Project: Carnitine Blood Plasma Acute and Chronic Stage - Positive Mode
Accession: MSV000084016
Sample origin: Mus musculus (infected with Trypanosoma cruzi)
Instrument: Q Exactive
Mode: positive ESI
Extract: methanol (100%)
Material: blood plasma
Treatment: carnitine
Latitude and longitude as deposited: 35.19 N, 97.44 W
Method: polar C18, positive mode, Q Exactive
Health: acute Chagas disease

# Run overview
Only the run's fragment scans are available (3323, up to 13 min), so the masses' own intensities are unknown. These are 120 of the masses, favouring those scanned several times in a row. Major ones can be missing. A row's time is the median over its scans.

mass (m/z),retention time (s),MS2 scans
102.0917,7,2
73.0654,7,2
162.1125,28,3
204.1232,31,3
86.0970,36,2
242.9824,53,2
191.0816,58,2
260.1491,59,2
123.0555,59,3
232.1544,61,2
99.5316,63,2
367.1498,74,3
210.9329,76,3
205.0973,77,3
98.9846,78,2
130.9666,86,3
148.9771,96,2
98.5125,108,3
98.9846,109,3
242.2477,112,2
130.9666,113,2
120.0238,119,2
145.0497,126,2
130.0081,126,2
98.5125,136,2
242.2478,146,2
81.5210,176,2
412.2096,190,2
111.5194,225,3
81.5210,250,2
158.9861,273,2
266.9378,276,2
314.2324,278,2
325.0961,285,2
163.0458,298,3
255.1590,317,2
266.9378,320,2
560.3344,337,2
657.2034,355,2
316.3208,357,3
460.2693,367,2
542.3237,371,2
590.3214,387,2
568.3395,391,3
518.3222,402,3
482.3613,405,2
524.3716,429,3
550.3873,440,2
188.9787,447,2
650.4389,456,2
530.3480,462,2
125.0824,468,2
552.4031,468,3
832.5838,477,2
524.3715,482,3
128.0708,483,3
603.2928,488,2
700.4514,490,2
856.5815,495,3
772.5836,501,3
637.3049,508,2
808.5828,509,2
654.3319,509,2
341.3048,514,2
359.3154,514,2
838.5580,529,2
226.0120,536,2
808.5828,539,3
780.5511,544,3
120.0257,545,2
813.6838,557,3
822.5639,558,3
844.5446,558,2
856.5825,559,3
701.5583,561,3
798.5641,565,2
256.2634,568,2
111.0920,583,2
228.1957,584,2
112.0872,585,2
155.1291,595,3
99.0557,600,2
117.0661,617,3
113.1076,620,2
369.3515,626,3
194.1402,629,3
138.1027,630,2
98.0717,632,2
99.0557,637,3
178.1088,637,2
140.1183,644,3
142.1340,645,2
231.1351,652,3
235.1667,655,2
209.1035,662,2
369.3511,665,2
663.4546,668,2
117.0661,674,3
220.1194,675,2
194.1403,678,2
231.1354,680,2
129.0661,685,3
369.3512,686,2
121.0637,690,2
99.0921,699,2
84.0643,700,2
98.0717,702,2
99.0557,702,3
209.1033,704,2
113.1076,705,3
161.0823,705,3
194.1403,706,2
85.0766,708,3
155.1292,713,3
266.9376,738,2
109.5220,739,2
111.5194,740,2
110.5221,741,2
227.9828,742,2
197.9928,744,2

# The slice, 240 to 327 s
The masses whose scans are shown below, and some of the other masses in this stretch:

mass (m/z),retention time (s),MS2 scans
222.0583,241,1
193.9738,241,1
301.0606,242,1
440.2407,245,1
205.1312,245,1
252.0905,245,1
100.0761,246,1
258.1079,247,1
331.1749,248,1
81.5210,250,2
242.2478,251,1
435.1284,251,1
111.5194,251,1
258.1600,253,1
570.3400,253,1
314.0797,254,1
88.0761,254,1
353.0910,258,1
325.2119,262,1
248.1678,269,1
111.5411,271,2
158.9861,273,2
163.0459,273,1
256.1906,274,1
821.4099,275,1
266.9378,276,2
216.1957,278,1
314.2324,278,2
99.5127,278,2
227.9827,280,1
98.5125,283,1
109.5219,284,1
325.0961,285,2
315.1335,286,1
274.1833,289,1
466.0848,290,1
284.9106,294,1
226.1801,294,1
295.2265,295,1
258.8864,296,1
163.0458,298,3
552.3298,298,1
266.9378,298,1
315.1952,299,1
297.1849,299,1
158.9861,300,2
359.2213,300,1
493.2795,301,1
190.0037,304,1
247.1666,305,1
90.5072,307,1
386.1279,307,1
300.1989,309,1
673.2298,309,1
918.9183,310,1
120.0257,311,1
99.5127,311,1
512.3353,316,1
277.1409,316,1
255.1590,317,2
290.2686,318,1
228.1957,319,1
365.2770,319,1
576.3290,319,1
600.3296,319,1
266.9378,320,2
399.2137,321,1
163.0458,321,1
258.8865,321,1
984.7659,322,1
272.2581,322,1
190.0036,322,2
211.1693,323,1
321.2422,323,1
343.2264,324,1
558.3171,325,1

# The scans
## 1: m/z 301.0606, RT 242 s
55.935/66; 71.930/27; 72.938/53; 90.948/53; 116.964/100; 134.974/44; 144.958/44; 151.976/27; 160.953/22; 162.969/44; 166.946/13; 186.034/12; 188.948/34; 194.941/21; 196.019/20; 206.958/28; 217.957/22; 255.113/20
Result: Likely inorganic or metal-containing ion. Confidence 0.80.

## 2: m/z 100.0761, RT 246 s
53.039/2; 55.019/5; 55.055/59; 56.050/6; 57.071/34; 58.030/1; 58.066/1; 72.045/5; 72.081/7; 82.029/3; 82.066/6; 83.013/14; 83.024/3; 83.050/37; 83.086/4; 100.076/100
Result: Composition C5H10NO+; not identified further. Confidence 1.00.
Peak assignments: m/z 55.019 C3H3O+ loss of C2H7N | m/z 55.055 C4H7+ loss of CH3NO | m/z 56.050 C3H6N+ loss of C2H4O | m/z 57.071 C4H9+ loss of HNCO | m/z 72.045 C3H6NO+ loss of C2H4 | m/z 72.081 C4H10N+ loss of CO | m/z 82.066 C5H8N+ loss of H2O | m/z 83.050 C5H7O+ loss of NH3 | m/z 100.076 precursor

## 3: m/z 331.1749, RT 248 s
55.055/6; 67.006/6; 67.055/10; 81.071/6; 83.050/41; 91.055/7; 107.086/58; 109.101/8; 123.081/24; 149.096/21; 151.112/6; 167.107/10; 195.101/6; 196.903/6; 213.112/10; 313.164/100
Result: Composition C16H27O7+; not identified further. Confidence 0.96.
Peak assignments: m/z 55.055 C4H7+ | m/z 67.055 C5H7+ | m/z 81.071 C6H9+ | m/z 83.050 C5H7O+ | m/z 91.055 C7H7+ | m/z 107.086 C8H11+ | m/z 109.101 C8H13+ | m/z 123.081 C8H11O+ | m/z 149.096 C10H13O+ | m/z 151.112 C10H15O+ | m/z 167.107 C10H15O2+ | m/z 195.101 C11H15O3+ | m/z 213.112 C11H17O4+ | m/z 313.164 C16H25O6+ loss of H2O

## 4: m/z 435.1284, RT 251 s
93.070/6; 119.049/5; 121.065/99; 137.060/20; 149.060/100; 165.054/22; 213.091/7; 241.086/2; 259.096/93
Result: Ion C21H23O10+, likely [M+H]+ of C21H22O10; structure open. Confidence 0.96.
Peak assignments: m/z 93.070 C7H9+ | m/z 119.049 C8H7O+ | m/z 121.065 C8H9O+ | m/z 137.060 C8H9O2+ | m/z 149.060 C9H9O2+ | m/z 165.054 C9H9O3+ | m/z 213.091 C14H13O2+ | m/z 259.096 C15H15O4+
Structure candidates for C21H22O10 [M+H]+, most likely first: CC(C(=O)c1ccc(OC2OC(C(=O)O)C(O)C(O)C2O)cc1O)c1ccc(O)cc1: 0.23 | not listed: 0.77

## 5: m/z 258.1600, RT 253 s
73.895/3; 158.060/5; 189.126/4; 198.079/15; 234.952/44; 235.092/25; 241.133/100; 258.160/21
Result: Ion formula probably C15H20N3O+. Confidence 0.50.
Peak assignments: m/z 158.060 C10H8NO+ | m/z 198.079 C12H10N2O+• | m/z 241.133 C15H17N2O+ loss of NH3 | m/z 258.160 precursor

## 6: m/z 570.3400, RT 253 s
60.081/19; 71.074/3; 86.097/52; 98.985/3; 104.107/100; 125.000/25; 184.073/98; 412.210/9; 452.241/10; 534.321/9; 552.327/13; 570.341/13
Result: Tentatively the lipid LPC 18:1;O3 (C26H52NO10P, [M+H]+). Confidence 0.95.
Peak assignments: m/z 60.081 C3H10N+ | m/z 86.097 C5H12N+ | m/z 104.107 C5H14NO+ | m/z 125.000 C2H6O4P+ | m/z 184.073 C5H15NO4P+ | m/z 412.210 C17H35NO8P+ | m/z 452.241 C20H39NO8P+ | m/z 534.321 C26H49NO8P+ loss of 2 H2O | m/z 570.341 precursor

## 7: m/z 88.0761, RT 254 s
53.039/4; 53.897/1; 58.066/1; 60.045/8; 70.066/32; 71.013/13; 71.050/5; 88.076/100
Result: Ion C4H10NO+, likely [M+H]+ of C4H9NO; structure open. Confidence 0.89.
Peak assignments: m/z 53.039 C4H5+ loss of H2O + NH3 | m/z 58.066 C3H8N+ loss of CH2O | m/z 60.045 C2H6NO+ loss of C2H4 | m/z 70.066 C4H8N+ loss of H2O | m/z 71.050 C4H7O+ loss of NH3 | m/z 88.076 precursor
Structure candidates for C4H9NO [M+H]+, most likely first: N-ethylacetamide, CCNC(C)=O: 0.43 | 3-methylazetidin-2-ol, CC1CNC1O: 0.06 | 1-methylazetidin-2-ol, CN1CCC1O: 0.06 | 2-methylazetidin-2-ol, CC1(O)CCN1: 0.04 | not listed: 0.41

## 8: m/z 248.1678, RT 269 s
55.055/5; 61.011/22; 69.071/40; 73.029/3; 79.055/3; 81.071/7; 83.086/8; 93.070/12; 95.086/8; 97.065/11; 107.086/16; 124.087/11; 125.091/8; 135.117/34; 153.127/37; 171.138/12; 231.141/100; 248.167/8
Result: Composition C12H26NO2S+; not identified further. Confidence 0.98.
Peak assignments: m/z 55.055 C4H7+ | m/z 61.011 C2H5S+ | m/z 69.071 C5H9+ | m/z 81.071 C6H9+ | m/z 83.086 C6H11+ | m/z 93.070 C7H9+ | m/z 95.086 C7H11+ | m/z 97.065 C6H9O+ | m/z 107.086 C8H11+ | m/z 135.117 C10H15+ | m/z 153.127 C10H17O+ | m/z 171.138 C10H19O2+ loss of C2H7NS | m/z 231.141 C12H23O2S+ loss of NH3 | m/z 248.167 precursor

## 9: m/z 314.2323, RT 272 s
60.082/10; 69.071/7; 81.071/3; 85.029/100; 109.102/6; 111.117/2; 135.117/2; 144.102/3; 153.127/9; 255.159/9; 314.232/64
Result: Lipid: CAR 10:1 (C17H31NO4, [M+H]+).
Peak assignments: m/z 60.082 C3H10N+ | m/z 69.071 C5H9+ | m/z 85.029 C4H5O2+ | m/z 109.102 C8H13+ | m/z 153.127 C10H17O+ | m/z 255.159 C14H23O4+ loss of C3H9N | m/z 314.232 precursor

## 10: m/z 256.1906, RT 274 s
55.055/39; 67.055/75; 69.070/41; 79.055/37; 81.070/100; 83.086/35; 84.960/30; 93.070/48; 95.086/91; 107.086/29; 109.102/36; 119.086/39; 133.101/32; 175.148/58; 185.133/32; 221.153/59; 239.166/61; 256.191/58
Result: Composition C14H26NO3+; not identified further. Confidence 1.00.
Peak assignments: m/z 55.055 C4H7+ | m/z 67.055 C5H7+ | m/z 69.070 C5H9+ | m/z 79.055 C6H7+ | m/z 81.070 C6H9+ | m/z 83.086 C6H11+ | m/z 93.070 C7H9+ | m/z 95.086 C7H11+ | m/z 107.086 C8H11+ | m/z 109.102 C8H13+ | m/z 119.086 C9H11+ | m/z 133.101 C10H13+ | m/z 175.148 C13H19+ | m/z 185.133 C14H17+ | m/z 221.153 C14H21O2+ loss of H2O + NH3 | m/z 239.166 C14H23O3+ loss of NH3 | m/z 256.191 precursor

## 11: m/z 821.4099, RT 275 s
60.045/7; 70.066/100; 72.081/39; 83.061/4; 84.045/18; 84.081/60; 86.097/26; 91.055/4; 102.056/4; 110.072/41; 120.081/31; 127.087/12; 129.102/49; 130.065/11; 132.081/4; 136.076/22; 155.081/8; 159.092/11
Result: Small ions: 159.092 C10H11N2+, 130.065 C9H8N+, 127.087 C6H11N2O+, 120.081 C8H10N+, 110.072 C5H8N3+, 86.097 C5H12N+, 84.081 C5H10N+, 84.045 C4H6NO+, 72.081 C4H10N+, 70.066 C4H8N+, 60.045 C2H6NO+. Often a marker: 120.081 (phenylalanine immonium), 110.072 (histidine immonium), 86.097 (leucine or isoleucine immonium); isomers are possible.

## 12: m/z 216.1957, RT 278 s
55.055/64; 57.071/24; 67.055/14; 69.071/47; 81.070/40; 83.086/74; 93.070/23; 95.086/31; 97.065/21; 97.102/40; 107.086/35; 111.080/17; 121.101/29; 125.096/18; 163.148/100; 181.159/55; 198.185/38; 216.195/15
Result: Composition C12H26NO2+; not identified further. Confidence 1.00. Likely class: Fatty Acyls.
Peak assignments: m/z 55.055 C4H7+ | m/z 57.071 C4H9+ | m/z 67.055 C5H7+ | m/z 69.071 C5H9+ | m/z 81.070 C6H9+ | m/z 83.086 C6H11+ | m/z 93.070 C7H9+ | m/z 95.086 C7H11+ | m/z 97.065 C6H9O+ | m/z 97.102 C7H13+ | m/z 107.086 C8H11+ | m/z 111.080 C7H11O+ | m/z 121.101 C9H13+ | m/z 163.148 C12H19+ loss of 2 H2O + NH3 | m/z 181.159 C12H21O+ loss of H2O + NH3 | m/z 198.185 C12H24NO+ loss of H2O | m/z 216.195 precursor

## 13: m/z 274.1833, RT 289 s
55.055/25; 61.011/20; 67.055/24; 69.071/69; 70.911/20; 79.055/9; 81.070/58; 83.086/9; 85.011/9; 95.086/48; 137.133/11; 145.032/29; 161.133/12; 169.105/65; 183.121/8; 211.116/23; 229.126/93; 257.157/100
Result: Composition C14H28NO2S+; not identified further. Confidence 0.93.
Peak assignments: m/z 55.055 C4H7+ | m/z 61.011 C2H5S+ | m/z 67.055 C5H7+ | m/z 69.071 C5H9+ | m/z 79.055 C6H7+ | m/z 81.070 C6H9+ | m/z 83.086 C6H11+ | m/z 85.011 C4H5S+ | m/z 95.086 C7H11+ | m/z 137.133 C10H17+ | m/z 145.032 C6H9O2S+ | m/z 161.133 C12H17+ | m/z 169.105 C10H17S+ | m/z 183.121 C11H19S+ loss of C3H9NO2 | m/z 211.116 C12H19OS+ | m/z 229.126 C12H21O2S+ loss of C2H7N | m/z 257.157 C14H25O2S+ loss of NH3

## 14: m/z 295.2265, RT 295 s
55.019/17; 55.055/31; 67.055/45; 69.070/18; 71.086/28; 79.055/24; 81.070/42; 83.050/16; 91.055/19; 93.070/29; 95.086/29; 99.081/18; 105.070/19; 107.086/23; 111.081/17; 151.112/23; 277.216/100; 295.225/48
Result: Composition C18H31O3+; not identified further. Confidence 1.00.
Peak assignments: m/z 55.019 C3H3O+ | m/z 55.055 C4H7+ | m/z 67.055 C5H7+ | m/z 69.070 C5H9+ | m/z 71.086 C5H11+ | m/z 79.055 C6H7+ | m/z 81.070 C6H9+ | m/z 83.050 C5H7O+ | m/z 91.055 C7H7+ | m/z 93.070 C7H9+ | m/z 95.086 C7H11+ | m/z 99.081 C6H11O+ | m/z 105.070 C8H9+ | m/z 107.086 C8H11+ | m/z 111.081 C7H11O+ | m/z 151.112 C10H15O+ | m/z 277.216 C18H29O2+ loss of H2O | m/z 295.225 precursor

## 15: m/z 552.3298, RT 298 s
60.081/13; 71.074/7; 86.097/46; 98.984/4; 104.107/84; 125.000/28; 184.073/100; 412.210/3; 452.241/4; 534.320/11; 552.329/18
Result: Tentatively the lipid LPC 18:2;O2 (C26H50NO9P, [M+H]+). Confidence 0.91.
Peak assignments: m/z 60.081 C3H10N+ | m/z 86.097 C5H12N+ | m/z 104.107 C5H14NO+ | m/z 125.000 C2H6O4P+ | m/z 184.073 C5H15NO4P+ | m/z 452.241 C20H39NO8P+ | m/z 534.320 C26H49NO8P+ loss of H2O | m/z 552.329 precursor

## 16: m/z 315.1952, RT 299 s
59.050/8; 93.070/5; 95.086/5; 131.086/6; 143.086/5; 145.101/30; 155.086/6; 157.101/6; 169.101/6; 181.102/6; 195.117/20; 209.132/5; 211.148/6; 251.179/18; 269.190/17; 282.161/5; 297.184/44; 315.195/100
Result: Composition C20H27O3+; not identified further. Confidence 1.00. Likely class: Prenol lipids.
Peak assignments: m/z 59.050 C3H7O+ | m/z 93.070 C7H9+ | m/z 95.086 C7H11+ | m/z 131.086 C10H11+ | m/z 143.086 C11H11+ | m/z 145.101 C11H13+ | m/z 155.086 C12H11+ | m/z 157.101 C12H13+ | m/z 169.101 C13H13+ | m/z 181.102 C14H13+ | m/z 195.117 C15H15+ | m/z 209.132 C16H17+ | m/z 211.148 C16H19+ | m/z 269.190 C19H25O+ loss of CH2O2 | m/z 297.184 C20H25O2+ loss of H2O | m/z 315.195 precursor

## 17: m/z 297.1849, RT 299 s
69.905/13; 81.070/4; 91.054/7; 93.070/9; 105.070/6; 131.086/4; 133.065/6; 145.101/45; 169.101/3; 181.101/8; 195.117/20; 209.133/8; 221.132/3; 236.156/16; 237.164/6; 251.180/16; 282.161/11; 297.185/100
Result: Composition C20H25O2+; not identified further. Confidence 1.00.
Peak assignments: m/z 81.070 C6H9+ | m/z 91.054 C7H7+ | m/z 93.070 C7H9+ | m/z 105.070 C8H9+ | m/z 131.086 C10H11+ | m/z 133.065 C9H9O+ | m/z 145.101 C11H13+ | m/z 169.101 C13H13+ | m/z 181.101 C14H13+ | m/z 195.117 C15H15+ | m/z 209.133 C16H17+ loss of C4H8O2 | m/z 221.132 C17H17+ loss of C3H8O2 | m/z 236.156 C18H20+• | m/z 237.164 C18H21+ loss of C2H4O2 | m/z 251.180 C19H23+ loss of CH2O2 | m/z 282.161 C19H22O2+• | m/z 297.185 precursor

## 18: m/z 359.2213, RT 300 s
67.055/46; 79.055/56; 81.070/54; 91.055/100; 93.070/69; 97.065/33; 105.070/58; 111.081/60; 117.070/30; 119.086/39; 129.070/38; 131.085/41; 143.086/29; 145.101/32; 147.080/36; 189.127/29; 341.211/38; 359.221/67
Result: Ion C22H31O4+, likely [M+H]+ of C22H30O4; structure open. Confidence 0.97.
Peak assignments: m/z 67.055 C5H7+ | m/z 79.055 C6H7+ | m/z 81.070 C6H9+ | m/z 91.055 C7H7+ | m/z 93.070 C7H9+ | m/z 97.065 C6H9O+ | m/z 105.070 C8H9+ | m/z 111.081 C7H11O+ | m/z 117.070 C9H9+ | m/z 119.086 C9H11+ | m/z 129.070 C10H9+ | m/z 131.085 C10H11+ | m/z 143.086 C11H11+ | m/z 145.101 C11H13+ | m/z 147.080 C10H11O+ | m/z 189.127 C13H17O+ | m/z 341.211 C22H29O3+ loss of H2O | m/z 359.221 precursor
Structure candidates for C22H30O4 [M+H]+, most likely first: Canrenoic acid, CC12CCC(=O)C=C1C=CC1C2CCC2(C)C1CCC2(O)CCC(=O)O: 0.13 | not listed: 0.87

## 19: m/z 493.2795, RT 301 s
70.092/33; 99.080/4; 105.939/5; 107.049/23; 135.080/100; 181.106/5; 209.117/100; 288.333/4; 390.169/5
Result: Ion C27H41O8+, likely [M+H]+ of C27H40O8; structure open. Confidence 0.96. Likely class: Benzene and substituted derivatives.
Peak assignments: m/z 99.080 C6H11O+ | m/z 107.049 C7H7O+ | m/z 135.080 C9H11O+ | m/z 209.117 C12H17O3+

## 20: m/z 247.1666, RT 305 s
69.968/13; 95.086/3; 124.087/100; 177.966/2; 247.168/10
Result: Ion formula probably C14H24NaO2+. This ion alone may not settle the call. Confidence 0.85.

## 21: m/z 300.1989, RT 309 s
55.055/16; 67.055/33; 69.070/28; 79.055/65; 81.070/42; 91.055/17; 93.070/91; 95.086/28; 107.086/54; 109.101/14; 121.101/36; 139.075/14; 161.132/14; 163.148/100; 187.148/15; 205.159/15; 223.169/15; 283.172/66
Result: Composition C16H30NO2S+; not identified further. Confidence 0.93.
Peak assignments: m/z 55.055 C4H7+ | m/z 67.055 C5H7+ | m/z 69.070 C5H9+ | m/z 79.055 C6H7+ | m/z 81.070 C6H9+ | m/z 91.055 C7H7+ | m/z 93.070 C7H9+ | m/z 95.086 C7H11+ | m/z 107.086 C8H11+ | m/z 109.101 C8H13+ | m/z 121.101 C9H13+ | m/z 139.075 C8H11O2+ | m/z 161.132 C12H17+ | m/z 163.148 C12H19+ | m/z 187.148 C14H19+ | m/z 205.159 C14H21O+ | m/z 223.169 C14H23O2+ loss of C2H7NS | m/z 283.172 C16H27O2S+ loss of NH3

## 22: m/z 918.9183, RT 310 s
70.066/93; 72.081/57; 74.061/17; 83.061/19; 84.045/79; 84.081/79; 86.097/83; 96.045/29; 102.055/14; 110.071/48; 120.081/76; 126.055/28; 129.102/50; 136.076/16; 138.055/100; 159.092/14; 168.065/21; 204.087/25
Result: Small ions: 159.092 C10H11N2+, 136.076 C8H10NO+, 120.081 C8H10N+, 110.071 C5H8N3+, 102.055 C4H8NO2+, 96.045 C5H6NO+, 86.097 C5H12N+, 84.081 C5H10N+, 84.045 C4H6NO+, 83.061 C4H7N2+, 74.061 C3H8NO+, 72.081 C4H10N+, 70.066 C4H8N+. Often a marker: 136.076 (tyrosine immonium), 120.081 (phenylalanine immonium), 110.071 (histidine immonium); isomers are possible.

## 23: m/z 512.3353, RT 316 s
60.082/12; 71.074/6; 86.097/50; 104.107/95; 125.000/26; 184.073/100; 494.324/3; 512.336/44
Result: Tentatively the lipid LPC 16:0;O (C24H50NO8P, [M+H]+). Confidence 0.98.
Peak assignments: m/z 60.082 C3H10N+ | m/z 86.097 C5H12N+ | m/z 104.107 C5H14NO+ | m/z 125.000 C2H6O4P+ | m/z 184.073 C5H15NO4P+ | m/z 512.336 precursor

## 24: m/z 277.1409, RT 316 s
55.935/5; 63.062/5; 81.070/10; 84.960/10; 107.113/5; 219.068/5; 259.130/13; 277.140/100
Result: Ion formula probably C14H22NaO4+.

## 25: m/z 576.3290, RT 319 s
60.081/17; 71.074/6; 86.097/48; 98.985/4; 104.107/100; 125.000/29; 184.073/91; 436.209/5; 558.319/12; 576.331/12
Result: Ion C28H51NO9P+, likely [M+H]+ of C28H50NO9P; structure open. Confidence 0.98.
Peak assignments: m/z 60.081 C3H10N+ | m/z 86.097 C5H12N+ | m/z 98.985 H4O4P+ | m/z 104.107 C5H14NO+ | m/z 125.000 C2H6O4P+ | m/z 184.073 C5H15NO4P+ | m/z 436.209 C19H35NO8P+ | m/z 558.319 C28H49NO8P+ loss of H2O | m/z 576.331 precursor

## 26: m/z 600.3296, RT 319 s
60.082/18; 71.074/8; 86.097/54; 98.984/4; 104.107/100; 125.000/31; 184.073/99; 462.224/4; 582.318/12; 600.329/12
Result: Ion C30H51NO9P+, likely [M+H]+ of C30H50NO9P; structure open. Confidence 0.74. Likely class: Glycerophospholipids.
Peak assignments: m/z 60.082 C3H10N+ | m/z 86.097 C5H12N+ | m/z 98.984 H4O4P+ | m/z 104.107 C5H14NO+ | m/z 125.000 C2H6O4P+ | m/z 184.073 C5H15NO4P+ | m/z 582.318 C30H49NO8P+ loss of H2O | m/z 600.329 precursor

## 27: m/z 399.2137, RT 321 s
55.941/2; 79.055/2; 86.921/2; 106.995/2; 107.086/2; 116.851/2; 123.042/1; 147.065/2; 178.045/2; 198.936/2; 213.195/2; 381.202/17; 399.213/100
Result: Tentative formulas, best first: C19H31N2O7+ 0.23. Small ions: 107.086 C8H11+, 79.055 C6H7+.

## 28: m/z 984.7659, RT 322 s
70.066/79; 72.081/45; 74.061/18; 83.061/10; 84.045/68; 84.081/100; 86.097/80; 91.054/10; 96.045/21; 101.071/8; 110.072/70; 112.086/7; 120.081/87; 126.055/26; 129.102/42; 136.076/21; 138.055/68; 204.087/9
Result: Small ions: 138.055 C7H8NO2+, 120.081 C8H10N+, 110.072 C5H8N3+, 101.071 C4H9N2O+, 96.045 C5H6NO+, 91.054 C7H7+, 86.097 C5H12N+, 84.081 C5H10N+, 84.045 C4H6NO+, 83.061 C4H7N2+, 74.061 C3H8NO+, 72.081 C4H10N+, 70.066 C4H8N+. Often a marker: 120.081 (phenylalanine immonium), 110.072 (histidine immonium), 86.097 (leucine or isoleucine immonium); isomers are possible.

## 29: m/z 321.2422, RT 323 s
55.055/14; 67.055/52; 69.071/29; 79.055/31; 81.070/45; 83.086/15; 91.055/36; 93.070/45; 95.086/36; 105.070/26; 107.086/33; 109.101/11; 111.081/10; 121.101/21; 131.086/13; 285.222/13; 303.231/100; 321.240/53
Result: Losses from the precursor: 2 H2O to 285.222. Small ions: 131.086 C10H11+, 121.101 C9H13+, 111.081 C7H11O+, 109.101 C8H13+, 107.086 C8H11+, 105.070 C8H9+, 95.086 C7H11+, 93.070 C7H9+, 91.055 C7H7+, 83.086 C6H11+, 81.070 C6H9+, 79.055 C6H7+, 69.071 C5H9+, 67.055 C5H7+, 55.055 C4H7+. Often a marker: 91.055 (benzyl or tropylium); isomers are possible.

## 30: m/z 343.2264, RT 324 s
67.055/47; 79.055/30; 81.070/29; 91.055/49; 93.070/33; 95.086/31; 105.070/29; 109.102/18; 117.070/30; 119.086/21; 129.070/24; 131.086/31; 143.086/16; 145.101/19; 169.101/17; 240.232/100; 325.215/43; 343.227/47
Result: Tentatively Iloprost, CC#CCC(C)C(O)C=CC1C(O)CC2CC(=CCCCC(=O)O)CC21 (C22H32O4, [M+H-H2O]+). Confidence 0.51.
Peak assignments: m/z 67.055 C5H7+ | m/z 79.055 C6H7+ | m/z 81.070 C6H9+ | m/z 91.055 C7H7+ | m/z 93.070 C7H9+ | m/z 95.086 C7H11+ | m/z 105.070 C8H9+ | m/z 109.102 C8H13+ | m/z 117.070 C9H9+ | m/z 119.086 C9H11+ | m/z 129.070 C10H9+ | m/z 131.086 C10H11+ | m/z 143.086 C11H11+ | m/z 145.101 C11H13+ | m/z 169.101 C13H13+ | m/z 343.227 precursor
Structure candidates for C22H32O4 [M+H-H2O]+, most likely first: Iloprost, CC#CCC(C)C(O)C=CC1C(O)CC2CC(=CCCCC(=O)O)CC21: 0.51 | not listed: 0.49

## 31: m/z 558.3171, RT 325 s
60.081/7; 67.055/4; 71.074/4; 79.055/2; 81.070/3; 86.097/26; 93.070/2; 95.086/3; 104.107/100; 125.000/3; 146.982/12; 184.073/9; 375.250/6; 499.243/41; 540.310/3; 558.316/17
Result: Ion C26H50NNaO8P+, likely [M+Na]+ of C26H50NO8P; structure open. Confidence 0.97. Likely class: Glycerophospholipids.
Peak assignments: m/z 60.081 C3H10N+ | m/z 86.097 C5H12N+ | m/z 104.107 C5H14NO+ | m/z 146.982 C2H5NaO4P+ | m/z 499.243 C23H41NaO8P+ loss of C3H9N | m/z 558.316 precursor

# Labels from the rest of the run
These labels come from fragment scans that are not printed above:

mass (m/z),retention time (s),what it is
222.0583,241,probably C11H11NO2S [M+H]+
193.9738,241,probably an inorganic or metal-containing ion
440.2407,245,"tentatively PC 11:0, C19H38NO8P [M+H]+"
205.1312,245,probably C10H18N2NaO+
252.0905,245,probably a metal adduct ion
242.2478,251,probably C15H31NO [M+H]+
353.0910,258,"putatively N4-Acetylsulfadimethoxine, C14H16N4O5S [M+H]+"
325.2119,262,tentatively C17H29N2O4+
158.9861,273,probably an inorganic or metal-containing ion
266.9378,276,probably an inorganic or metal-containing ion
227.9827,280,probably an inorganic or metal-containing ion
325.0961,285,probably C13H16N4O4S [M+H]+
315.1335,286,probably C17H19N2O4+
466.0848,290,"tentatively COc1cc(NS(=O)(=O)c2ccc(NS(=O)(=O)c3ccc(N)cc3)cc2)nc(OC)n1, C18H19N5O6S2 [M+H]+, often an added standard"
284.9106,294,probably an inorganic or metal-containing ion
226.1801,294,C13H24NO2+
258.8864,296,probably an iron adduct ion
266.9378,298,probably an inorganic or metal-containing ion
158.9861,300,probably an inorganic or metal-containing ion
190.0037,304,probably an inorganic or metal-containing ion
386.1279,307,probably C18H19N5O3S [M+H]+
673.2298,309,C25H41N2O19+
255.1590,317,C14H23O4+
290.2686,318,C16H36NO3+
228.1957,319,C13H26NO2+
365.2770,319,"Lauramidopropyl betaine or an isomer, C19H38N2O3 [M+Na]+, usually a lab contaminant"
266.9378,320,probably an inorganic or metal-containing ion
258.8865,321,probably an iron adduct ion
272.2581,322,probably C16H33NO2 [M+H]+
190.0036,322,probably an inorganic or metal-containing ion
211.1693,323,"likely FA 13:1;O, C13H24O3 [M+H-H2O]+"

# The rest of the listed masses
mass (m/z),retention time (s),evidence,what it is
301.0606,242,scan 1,probably an inorganic or metal-containing ion
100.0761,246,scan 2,C5H10NO+
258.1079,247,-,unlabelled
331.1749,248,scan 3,C16H27O7+
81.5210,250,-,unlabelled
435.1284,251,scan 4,probably C21H22O10 [M+H]+
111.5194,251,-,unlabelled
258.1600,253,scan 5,tentatively C15H20N3O+
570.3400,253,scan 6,"tentatively LPC 18:1;O3, C26H52NO10P [M+H]+"
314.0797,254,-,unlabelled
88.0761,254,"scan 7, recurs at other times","probably C4H9NO [M+H]+ (perhaps background, or a peak's tail)"
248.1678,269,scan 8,C12H26NO2S+
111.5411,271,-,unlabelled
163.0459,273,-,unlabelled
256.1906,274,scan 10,C14H26NO3+
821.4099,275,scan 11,unlabelled
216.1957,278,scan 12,C12H26NO2+
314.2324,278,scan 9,"CAR 10:1, C17H31NO4 [M+H]+"
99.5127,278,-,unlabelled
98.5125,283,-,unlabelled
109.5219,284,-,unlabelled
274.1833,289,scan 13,C14H28NO2S+
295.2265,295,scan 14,C18H31O3+
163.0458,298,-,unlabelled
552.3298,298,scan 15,"tentatively LPC 18:2;O2, C26H50NO9P [M+H]+"
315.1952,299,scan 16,C20H27O3+
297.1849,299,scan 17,C20H25O2+
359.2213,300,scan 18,probably C22H30O4 [M+H]+
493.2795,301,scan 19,probably C27H40O8 [M+H]+
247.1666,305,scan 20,tentatively C14H24NaO2+
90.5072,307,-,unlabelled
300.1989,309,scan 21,C16H30NO2S+
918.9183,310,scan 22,unlabelled
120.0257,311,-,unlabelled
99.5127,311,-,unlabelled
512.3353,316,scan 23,"tentatively LPC 16:0;O, C24H50NO8P [M+H]+"
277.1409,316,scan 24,tentatively C14H22NaO4+
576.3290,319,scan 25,probably C28H50NO9P [M+H]+
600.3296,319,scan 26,probably C30H50NO9P [M+H]+
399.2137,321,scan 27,unlabelled
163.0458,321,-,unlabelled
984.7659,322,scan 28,unlabelled
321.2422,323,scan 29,unlabelled
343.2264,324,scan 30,"tentatively Iloprost, C22H32O4 [M+H-H2O]+"
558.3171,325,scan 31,probably C26H50NO8P [M+Na]+